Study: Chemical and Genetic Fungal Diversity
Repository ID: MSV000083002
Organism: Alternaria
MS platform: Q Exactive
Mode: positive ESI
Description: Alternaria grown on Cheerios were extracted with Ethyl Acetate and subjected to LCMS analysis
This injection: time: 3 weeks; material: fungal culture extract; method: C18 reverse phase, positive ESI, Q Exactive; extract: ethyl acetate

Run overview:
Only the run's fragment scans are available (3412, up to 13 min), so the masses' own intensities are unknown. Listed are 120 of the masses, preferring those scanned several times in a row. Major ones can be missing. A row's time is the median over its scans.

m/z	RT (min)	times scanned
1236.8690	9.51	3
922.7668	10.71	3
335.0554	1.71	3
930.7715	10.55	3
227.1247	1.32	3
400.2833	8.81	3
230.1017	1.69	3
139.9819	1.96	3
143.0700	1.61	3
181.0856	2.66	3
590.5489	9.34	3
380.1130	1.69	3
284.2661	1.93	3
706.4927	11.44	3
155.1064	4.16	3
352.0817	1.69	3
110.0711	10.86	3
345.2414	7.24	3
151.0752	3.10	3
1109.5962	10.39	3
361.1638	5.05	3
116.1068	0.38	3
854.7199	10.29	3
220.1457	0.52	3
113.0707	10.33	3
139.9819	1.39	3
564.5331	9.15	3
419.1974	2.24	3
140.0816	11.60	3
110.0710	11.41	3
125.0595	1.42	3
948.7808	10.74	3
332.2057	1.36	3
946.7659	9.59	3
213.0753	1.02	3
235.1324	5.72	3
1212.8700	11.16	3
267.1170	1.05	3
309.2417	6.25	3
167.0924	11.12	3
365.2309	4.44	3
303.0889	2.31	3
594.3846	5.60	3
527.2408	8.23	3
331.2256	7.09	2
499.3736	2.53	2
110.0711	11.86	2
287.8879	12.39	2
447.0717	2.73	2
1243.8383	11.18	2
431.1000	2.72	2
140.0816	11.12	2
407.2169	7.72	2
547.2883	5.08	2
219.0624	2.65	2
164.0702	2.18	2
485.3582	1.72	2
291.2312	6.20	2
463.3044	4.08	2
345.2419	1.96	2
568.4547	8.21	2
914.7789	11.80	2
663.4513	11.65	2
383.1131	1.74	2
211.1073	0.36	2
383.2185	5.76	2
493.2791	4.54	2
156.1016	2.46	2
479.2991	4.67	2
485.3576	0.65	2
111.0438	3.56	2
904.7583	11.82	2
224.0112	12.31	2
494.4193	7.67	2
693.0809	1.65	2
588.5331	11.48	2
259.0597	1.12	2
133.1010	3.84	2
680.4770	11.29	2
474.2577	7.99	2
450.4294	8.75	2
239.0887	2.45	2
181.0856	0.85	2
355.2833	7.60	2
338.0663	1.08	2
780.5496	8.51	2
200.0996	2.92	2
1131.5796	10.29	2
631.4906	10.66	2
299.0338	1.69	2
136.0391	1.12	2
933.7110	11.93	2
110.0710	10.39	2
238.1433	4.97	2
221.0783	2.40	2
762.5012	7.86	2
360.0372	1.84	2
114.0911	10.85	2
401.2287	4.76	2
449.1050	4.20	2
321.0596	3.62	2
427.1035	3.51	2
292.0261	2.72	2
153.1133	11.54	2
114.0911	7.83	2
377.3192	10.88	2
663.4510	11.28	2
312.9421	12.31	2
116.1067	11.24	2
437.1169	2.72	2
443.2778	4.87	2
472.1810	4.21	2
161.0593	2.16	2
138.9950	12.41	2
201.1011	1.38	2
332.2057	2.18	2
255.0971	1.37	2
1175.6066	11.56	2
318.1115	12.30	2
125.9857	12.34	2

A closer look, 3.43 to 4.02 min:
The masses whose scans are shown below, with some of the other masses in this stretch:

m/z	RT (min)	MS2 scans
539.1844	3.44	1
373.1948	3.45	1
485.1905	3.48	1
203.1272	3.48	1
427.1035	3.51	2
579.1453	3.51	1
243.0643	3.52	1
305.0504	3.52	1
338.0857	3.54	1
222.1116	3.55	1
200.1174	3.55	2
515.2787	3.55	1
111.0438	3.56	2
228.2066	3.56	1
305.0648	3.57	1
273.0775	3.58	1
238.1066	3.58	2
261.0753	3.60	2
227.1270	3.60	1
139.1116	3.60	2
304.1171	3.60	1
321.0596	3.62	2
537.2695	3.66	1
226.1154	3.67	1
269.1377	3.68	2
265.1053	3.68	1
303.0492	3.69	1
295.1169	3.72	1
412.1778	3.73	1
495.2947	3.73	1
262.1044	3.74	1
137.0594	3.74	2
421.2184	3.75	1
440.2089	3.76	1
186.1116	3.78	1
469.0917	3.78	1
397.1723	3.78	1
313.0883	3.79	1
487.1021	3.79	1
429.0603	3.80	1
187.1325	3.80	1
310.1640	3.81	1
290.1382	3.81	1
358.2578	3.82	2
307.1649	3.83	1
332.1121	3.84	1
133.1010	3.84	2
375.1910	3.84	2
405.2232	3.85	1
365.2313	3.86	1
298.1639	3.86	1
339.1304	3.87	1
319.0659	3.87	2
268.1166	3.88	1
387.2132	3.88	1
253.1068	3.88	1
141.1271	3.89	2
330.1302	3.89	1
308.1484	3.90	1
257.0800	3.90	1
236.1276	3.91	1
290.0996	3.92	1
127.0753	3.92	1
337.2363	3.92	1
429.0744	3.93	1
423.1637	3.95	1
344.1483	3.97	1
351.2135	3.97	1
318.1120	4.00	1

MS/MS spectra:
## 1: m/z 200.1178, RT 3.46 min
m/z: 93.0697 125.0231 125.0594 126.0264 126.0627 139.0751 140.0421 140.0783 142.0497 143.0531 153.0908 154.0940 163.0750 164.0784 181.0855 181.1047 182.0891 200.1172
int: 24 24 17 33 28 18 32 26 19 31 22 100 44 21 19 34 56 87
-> Low-mass fragments fit 93.0697 C7H9+.

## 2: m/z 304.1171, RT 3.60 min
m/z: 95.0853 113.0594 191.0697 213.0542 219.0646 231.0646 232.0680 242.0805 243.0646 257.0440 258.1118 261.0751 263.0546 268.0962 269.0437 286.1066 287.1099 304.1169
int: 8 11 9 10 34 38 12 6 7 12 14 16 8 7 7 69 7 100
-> Likely formula C16H17NO5 ([M+H]+, ion C16H18NO5+). (p = 0.91)

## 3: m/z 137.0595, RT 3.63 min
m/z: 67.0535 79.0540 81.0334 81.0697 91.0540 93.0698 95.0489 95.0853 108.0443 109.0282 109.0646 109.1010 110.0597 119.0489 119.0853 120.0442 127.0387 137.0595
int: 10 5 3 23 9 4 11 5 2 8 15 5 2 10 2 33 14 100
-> Losses from the precursor: H2O to 119.0489, CO to 109.0646, C2H2O to 95.0489, CH2O2 to 91.0540. Fragments: 109.0646 C7H9O+, 81.0697 C6H9+. Composition C8H9O2+; not identified further. (p = 1.00)

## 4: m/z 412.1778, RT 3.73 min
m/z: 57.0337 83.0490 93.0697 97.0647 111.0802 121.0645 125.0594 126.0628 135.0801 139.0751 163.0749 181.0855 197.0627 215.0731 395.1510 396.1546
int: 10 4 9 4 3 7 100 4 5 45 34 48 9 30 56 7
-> Likely formula C20H26O6S ([M+NH4]+, ion C20H30NO6S+). (p = 0.86)

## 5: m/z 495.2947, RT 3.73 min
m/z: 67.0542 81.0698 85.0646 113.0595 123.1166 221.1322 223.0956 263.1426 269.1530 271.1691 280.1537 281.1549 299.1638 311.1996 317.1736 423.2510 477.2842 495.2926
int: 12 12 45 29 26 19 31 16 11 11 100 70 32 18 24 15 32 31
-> Losses from the precursor: H2O to 477.2842. Ion formula probably C27H43O8+. This ion alone may not settle the call. (p = 0.75)

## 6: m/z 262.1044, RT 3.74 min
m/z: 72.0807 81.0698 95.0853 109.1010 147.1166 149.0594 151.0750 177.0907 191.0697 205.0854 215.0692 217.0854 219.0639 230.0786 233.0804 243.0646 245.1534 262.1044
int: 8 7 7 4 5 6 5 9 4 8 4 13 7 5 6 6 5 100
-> Losses from the precursor: CH4O to 230.0786. Likely formula C12H17NO4 ([M+Na]+, ion C12H17NNaO4+). A better scan would help confirm this. (p = 0.73).
Candidates for C12H17NO4 [M+Na]+, with the chance of each: Dihydroisoflavipucine, Cc1cc2c(c(=O)[nH]1)OC(C(O)CC(C)C)O2, p=14%; something else, p=86%

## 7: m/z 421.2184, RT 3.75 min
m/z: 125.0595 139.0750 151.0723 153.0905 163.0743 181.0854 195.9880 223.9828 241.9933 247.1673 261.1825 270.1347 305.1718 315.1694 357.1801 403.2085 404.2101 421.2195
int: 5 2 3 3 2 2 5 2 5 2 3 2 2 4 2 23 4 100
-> Losses from the precursor: H2O to 403.2085. Assigned product ions: 403.2085 C21H32NaO6+, 261.1825 C15H26NaO2+, 153.0905 C9H13O2+, 125.0595 C7H9O2+. Ion formula probably C21H34NaO7+. (p = 0.84)

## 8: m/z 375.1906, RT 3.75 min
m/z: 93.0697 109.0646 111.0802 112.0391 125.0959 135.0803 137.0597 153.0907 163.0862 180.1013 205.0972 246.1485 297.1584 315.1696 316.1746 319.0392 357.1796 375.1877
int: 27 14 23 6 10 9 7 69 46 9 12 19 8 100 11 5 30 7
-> Fragments: 315.1696 C18H23N2O3+, 163.0862 C9H11N2O+, 153.0907 C9H13O2+. Likely formula C20H26N2O5 ([M+H]+, ion C20H27N2O5+). (p = 0.82)

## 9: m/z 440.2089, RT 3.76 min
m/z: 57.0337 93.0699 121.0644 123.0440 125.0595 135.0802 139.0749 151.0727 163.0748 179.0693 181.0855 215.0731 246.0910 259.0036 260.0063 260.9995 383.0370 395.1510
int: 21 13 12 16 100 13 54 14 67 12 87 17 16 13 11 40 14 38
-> Losses from the precursor: C2H7N to 395.1510. Ranked ion formulas (unconfirmed): C25H31ClN3O2+ 0.53; C22H34NO6S+ 0.26. Top candidate: [M+H]+ of C25H30ClN3O2. If C25H31ClN3O2+: assigned product ions: 395.1510 C23H24ClN2O2+, 163.0748 C10H11O2+, 139.0749 C8H11O2+, 125.0595 C7H9O2+, 123.0440 C7H7O2+, 57.0337 C3H5O+.

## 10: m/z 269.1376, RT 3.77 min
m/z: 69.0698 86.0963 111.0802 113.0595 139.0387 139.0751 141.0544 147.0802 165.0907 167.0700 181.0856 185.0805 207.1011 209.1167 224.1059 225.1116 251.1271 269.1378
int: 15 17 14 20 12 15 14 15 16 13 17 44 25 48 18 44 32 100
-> Losses from the precursor: H2O to 251.1271, C2H4O2 to 209.1167. Low-mass fragments fit 165.0907 C10H13O2+, 139.0751 C8H11O2+, 113.0595 C6H9O2+, 86.0963 C5H12N+, 69.0698 C5H9+. Often a marker: 86.0963 (leucine or isoleucine immonium); isomers are possible.

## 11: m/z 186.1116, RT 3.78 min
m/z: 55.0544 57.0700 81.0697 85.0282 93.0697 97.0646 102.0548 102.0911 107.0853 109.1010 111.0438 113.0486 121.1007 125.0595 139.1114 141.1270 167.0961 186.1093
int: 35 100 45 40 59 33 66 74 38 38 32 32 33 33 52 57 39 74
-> Losses from the precursor: C5H7NO3 to 57.0700. Ion formula probably C9H16NO3+. A better scan would help confirm this. (p = 0.72)

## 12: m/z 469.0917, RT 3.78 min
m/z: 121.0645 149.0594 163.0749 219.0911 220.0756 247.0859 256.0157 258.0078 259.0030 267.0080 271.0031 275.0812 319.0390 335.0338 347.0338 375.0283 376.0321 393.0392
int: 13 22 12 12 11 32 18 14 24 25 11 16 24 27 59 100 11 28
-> Reads as metal adduct ion. (p = 0.60)

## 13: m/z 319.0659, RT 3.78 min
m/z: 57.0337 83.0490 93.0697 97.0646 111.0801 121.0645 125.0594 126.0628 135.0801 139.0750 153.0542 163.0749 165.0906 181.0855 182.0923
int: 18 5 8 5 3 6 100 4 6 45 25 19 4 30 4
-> Low-mass fragments fit 153.0542 C8H9O3+, 125.0594 C7H9O2+, 97.0646 C6H9O+, 93.0697 C7H9+, 57.0337 C3H5O+. Ranked ion formulas (unconfirmed): C12H15O10+ 0.32.

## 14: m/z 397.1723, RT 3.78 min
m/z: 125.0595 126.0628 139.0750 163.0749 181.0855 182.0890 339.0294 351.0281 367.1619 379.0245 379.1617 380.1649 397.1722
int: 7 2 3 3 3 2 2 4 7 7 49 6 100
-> Elutes with scan 8, and together they fit one molecule, C20H26N2O5, as [M+H]+ there and [M+Na]+ here. The ion is then C20H26N2NaO5+.

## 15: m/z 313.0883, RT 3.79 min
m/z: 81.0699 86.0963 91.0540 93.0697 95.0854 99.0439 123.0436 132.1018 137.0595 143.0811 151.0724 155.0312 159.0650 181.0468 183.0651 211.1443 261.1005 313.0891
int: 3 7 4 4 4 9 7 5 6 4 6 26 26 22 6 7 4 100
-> Losses from the precursor: C5H8O4 to 181.0468. Low-mass fragments fit 159.0650 C7H11O4+, 137.0595 C8H9O2+, 123.0436 C7H7O2+, 99.0439 C5H7O2+, 86.0963 C5H12N+. Often a marker: 86.0963 (leucine or isoleucine immonium); isomers are possible.

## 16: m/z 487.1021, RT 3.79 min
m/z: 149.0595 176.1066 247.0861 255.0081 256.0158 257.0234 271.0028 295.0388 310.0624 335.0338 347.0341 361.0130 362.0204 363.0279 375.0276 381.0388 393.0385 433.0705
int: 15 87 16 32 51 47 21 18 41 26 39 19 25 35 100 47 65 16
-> Reads as metal adduct ion. (p = 0.59)

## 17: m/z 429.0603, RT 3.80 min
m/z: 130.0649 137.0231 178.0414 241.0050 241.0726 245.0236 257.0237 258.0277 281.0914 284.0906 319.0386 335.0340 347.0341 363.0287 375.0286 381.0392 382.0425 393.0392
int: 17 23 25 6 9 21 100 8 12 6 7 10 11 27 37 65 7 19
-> Reads as metal adduct ion. (p = 0.59)

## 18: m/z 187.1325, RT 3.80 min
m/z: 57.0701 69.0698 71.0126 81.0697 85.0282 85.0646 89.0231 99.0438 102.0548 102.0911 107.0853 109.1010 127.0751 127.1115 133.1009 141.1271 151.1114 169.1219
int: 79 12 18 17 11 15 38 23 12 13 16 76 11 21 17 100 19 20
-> Likely formula C10H18O3 ([M+H]+, ion C10H19O3+). (p = 0.97)

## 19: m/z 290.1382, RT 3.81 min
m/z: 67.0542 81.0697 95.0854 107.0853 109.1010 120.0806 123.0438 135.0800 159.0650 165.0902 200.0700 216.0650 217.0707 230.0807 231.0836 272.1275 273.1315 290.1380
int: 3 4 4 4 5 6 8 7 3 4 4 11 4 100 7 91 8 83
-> Likely formula C16H19NO4 ([M+H]+, ion C16H20NO4+). (p = 0.84).
Candidates for C16H19NO4 [M+H]+, with the chance of each: COc1c2c(nc3c(OC)cccc13)OC(C)(C)C(O)C2, p=8%; COc1cccc2c(=O)c3c(n(C)c12)OC(C)(C)C(O)C3, p=6%; Balfourodine, COc1cccc2c(=O)c3c(n(C)c12)OC(C(C)(C)O)C3, p=3%; something else, p=83%

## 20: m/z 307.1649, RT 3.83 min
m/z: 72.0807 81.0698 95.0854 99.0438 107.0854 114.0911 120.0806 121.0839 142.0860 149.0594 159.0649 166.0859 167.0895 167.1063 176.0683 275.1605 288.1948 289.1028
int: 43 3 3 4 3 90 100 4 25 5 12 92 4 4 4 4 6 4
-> Peaks explained: 166.0859 C9H12NO2+, 120.0806 C8H10N+, 114.0911 C6H12NO+. [M+H]+ of C16H22N2O4; a weak lead is Acetyl-valyl-phenylalanine, CC(=O)NC(C(=O)NC(Cc1ccccc1)C(=O)O)C(C)C or something close to it. (p = 0.54) Likely class: Carboxylic acids and derivatives.

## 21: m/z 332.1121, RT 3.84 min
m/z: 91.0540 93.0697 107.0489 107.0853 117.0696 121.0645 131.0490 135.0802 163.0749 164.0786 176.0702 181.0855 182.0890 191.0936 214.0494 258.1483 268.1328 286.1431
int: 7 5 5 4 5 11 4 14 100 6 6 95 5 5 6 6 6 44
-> Ion formula probably C17H18NO6+. (p = 0.77)

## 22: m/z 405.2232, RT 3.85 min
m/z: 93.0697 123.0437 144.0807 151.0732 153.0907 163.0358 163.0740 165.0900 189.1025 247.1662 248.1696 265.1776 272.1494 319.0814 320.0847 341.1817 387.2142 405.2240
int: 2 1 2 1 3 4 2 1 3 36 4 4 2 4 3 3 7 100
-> Likely formula C21H34O6 ([M+Na]+, ion C21H34NaO6+). (p = 0.82).
Candidates for C21H34O6 [M+Na]+, with the chance of each: BCA 6, CC(CCC(O)C(C)(C)O)C1=CCC(C)(O)C1CC1=C(O)C(O)CCC1=O, p=9%; Bicycloalternarene B, CC(=CCCC(C)(O)C1CC2=C(CCC(O)C2=O)O1)CCC(O)C(C)(C)O, p=5%; Bicycloalternarene A, CC(C)=CCCC(C)(O)C(O)CCC(C)(O)C1CC2=C(CCC(O)C2=O)O1, p=4%; something else, p=82%

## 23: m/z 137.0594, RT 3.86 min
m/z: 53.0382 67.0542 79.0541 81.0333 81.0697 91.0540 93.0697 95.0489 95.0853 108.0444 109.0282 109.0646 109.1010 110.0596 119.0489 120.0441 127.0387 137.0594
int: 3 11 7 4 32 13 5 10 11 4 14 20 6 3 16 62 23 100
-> Losses from the precursor: H2O to 119.0489, CO to 109.0646, C2H4 to 109.0282, CH2O2 to 91.0540. Composition C8H9O2+; not identified further. (p = 1.00).
Candidates for C8H10O3 [M+H-H2O]+, with the chance of each: Hydroxytyrosol, OCCc1ccc(O)c(O)c1, p=12%; something else, p=88%

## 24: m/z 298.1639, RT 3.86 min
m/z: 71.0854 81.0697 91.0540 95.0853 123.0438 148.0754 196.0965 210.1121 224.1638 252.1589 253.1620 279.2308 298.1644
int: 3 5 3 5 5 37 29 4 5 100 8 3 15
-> Assigned product ions: 252.1589 C14H22NO3+, 224.1638 C13H22NO2+, 196.0965 C10H14NO3+, 148.0754 C9H10NO+. Likely formula C15H23NO5 ([M+H]+, ion C15H24NO5+). (p = 0.98) Likely class: Carboxylic acids and derivatives.

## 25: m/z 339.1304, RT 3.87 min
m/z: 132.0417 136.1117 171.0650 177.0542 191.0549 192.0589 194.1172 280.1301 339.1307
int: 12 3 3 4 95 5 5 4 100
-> Ion formula probably C17H20N2NaO4+. This ion alone may not settle the call. (p = 0.80)

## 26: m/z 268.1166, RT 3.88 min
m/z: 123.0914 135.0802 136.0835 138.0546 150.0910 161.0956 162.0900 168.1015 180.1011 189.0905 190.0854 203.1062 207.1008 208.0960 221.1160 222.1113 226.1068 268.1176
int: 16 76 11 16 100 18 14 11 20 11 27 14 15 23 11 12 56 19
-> Losses from the precursor: C2H2O to 226.1068, CH2O2 to 222.1113, C2H4O2 to 208.0960. Likely formula C13H17NO5 ([M+H]+, ion C13H18NO5+). A better scan would help confirm this. (p = 0.89).
Candidates for C13H17NO5 [M+H]+, with the chance of each: CC(=O)OCc1ccc(C=O)n1CCCCC(=O)O (in silico), p=7%; CC(=O)OCC(=O)c1cccn1CC(C)OC(C)=O, p=3%; something else, p=90%

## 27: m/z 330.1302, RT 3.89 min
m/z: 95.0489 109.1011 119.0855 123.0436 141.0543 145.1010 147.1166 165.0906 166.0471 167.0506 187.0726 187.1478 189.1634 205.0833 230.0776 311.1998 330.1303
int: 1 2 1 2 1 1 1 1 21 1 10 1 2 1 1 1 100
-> Likely formula C16H21NO5 ([M+Na]+, ion C16H21NNaO5+). (p = 0.96)

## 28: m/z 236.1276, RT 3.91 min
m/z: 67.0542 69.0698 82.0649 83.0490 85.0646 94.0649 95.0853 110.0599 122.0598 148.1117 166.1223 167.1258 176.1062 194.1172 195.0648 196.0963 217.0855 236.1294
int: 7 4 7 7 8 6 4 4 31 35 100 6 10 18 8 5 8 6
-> Composition C13H18NO3+; not identified further. (p = 0.98)

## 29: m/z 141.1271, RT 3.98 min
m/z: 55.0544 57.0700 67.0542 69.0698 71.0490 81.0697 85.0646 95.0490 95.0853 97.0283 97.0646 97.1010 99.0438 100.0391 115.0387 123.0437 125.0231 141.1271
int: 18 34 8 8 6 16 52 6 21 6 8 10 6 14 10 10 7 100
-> Fragment formulas: 95.0853 C7H11+, 85.0646 C5H9O+, 57.0700 C4H9+, 55.0544 C4H7+. Composition C9H17O+; not identified further. (p = 1.00)

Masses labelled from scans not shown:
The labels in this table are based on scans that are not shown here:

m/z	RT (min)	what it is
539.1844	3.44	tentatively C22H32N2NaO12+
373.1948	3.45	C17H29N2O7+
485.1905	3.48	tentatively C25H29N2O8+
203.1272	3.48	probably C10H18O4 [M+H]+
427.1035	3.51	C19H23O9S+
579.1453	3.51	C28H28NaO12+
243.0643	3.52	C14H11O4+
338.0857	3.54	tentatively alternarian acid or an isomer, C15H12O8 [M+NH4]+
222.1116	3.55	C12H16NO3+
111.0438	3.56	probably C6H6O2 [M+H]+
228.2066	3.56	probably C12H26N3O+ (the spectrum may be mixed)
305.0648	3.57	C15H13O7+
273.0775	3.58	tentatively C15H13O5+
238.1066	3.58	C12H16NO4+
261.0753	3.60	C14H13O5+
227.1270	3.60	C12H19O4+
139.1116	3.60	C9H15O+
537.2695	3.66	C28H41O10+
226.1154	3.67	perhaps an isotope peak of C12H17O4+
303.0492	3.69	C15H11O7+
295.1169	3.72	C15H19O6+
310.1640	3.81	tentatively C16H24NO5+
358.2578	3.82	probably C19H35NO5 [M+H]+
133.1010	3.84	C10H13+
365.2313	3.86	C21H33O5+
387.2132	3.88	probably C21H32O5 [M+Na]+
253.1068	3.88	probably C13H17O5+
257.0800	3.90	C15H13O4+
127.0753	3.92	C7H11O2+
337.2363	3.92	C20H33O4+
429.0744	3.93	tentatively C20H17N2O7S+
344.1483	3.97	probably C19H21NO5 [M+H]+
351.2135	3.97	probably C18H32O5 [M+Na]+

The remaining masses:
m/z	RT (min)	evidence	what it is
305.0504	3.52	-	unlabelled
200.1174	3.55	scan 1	unlabelled
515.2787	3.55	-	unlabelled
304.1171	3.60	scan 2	probably C16H17NO5 [M+H]+
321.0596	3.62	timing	probably [M+H]+ of the molecule that gives 338.0857 (tentatively alternarian acid or an isomer)
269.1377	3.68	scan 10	unlabelled
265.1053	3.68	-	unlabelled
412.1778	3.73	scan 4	probably C20H26O6S [M+NH4]+
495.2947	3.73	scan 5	tentatively C27H43O8+
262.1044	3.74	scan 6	probably C12H17NO4 [M+Na]+
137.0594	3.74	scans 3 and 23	C8H9O2+
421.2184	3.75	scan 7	tentatively C21H34NaO7+
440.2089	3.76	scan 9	unlabelled
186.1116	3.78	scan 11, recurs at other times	tentatively C9H16NO3+ (perhaps background, or a peak's tail)
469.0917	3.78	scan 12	probably a metal adduct ion
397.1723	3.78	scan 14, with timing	probably [M+Na]+ of the molecule that gives 375.1910 (C20H26N2O5)
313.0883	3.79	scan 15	unlabelled
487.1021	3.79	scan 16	probably a metal adduct ion
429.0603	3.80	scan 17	probably a metal adduct ion
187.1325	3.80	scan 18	probably C10H18O3 [M+H]+
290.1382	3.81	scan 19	probably C16H19NO4 [M+H]+
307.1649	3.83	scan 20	tentatively Acetyl-valyl-phenylalanine or an isomer, C16H22N2O4 [M+H]+
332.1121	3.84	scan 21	tentatively C17H18NO6+
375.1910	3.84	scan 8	probably C20H26N2O5 [M+H]+
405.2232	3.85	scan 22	probably C21H34O6 [M+Na]+
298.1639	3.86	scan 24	probably C15H23NO5 [M+H]+
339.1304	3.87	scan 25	tentatively C17H20N2NaO4+
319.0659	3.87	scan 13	unlabelled
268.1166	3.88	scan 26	probably C13H17NO5 [M+H]+
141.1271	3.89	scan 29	C9H17O+
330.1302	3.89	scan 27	probably C16H21NO5 [M+Na]+
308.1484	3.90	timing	probably [M+H]+ of the molecule that gives 330.1302 (C16H21NO5)
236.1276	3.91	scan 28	C13H18NO3+
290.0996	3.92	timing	probably [M+Na]+ of the molecule that gives 268.1166 (C13H17NO5)
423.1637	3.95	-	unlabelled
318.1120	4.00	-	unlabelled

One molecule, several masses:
- At 3.54 min, 2 masses probably come from one molecule, tentatively alternarian acid or an isomer (C15H12O8): 338.0857 [M+NH4]+ and 321.0596 [M+H]+.
- At 3.84 min, 2 masses probably come from one molecule, C20H26N2O5: 375.1910 [M+H]+ and 397.1723 [M+Na]+.
- At 3.88 min, 2 masses probably come from one molecule, C13H17NO5: 268.1166 [M+H]+ and 290.0996 [M+Na]+.
- At 3.89 min, 2 masses probably come from one molecule, C16H21NO5: 330.1302 [M+Na]+ and 308.1484 [M+H]+.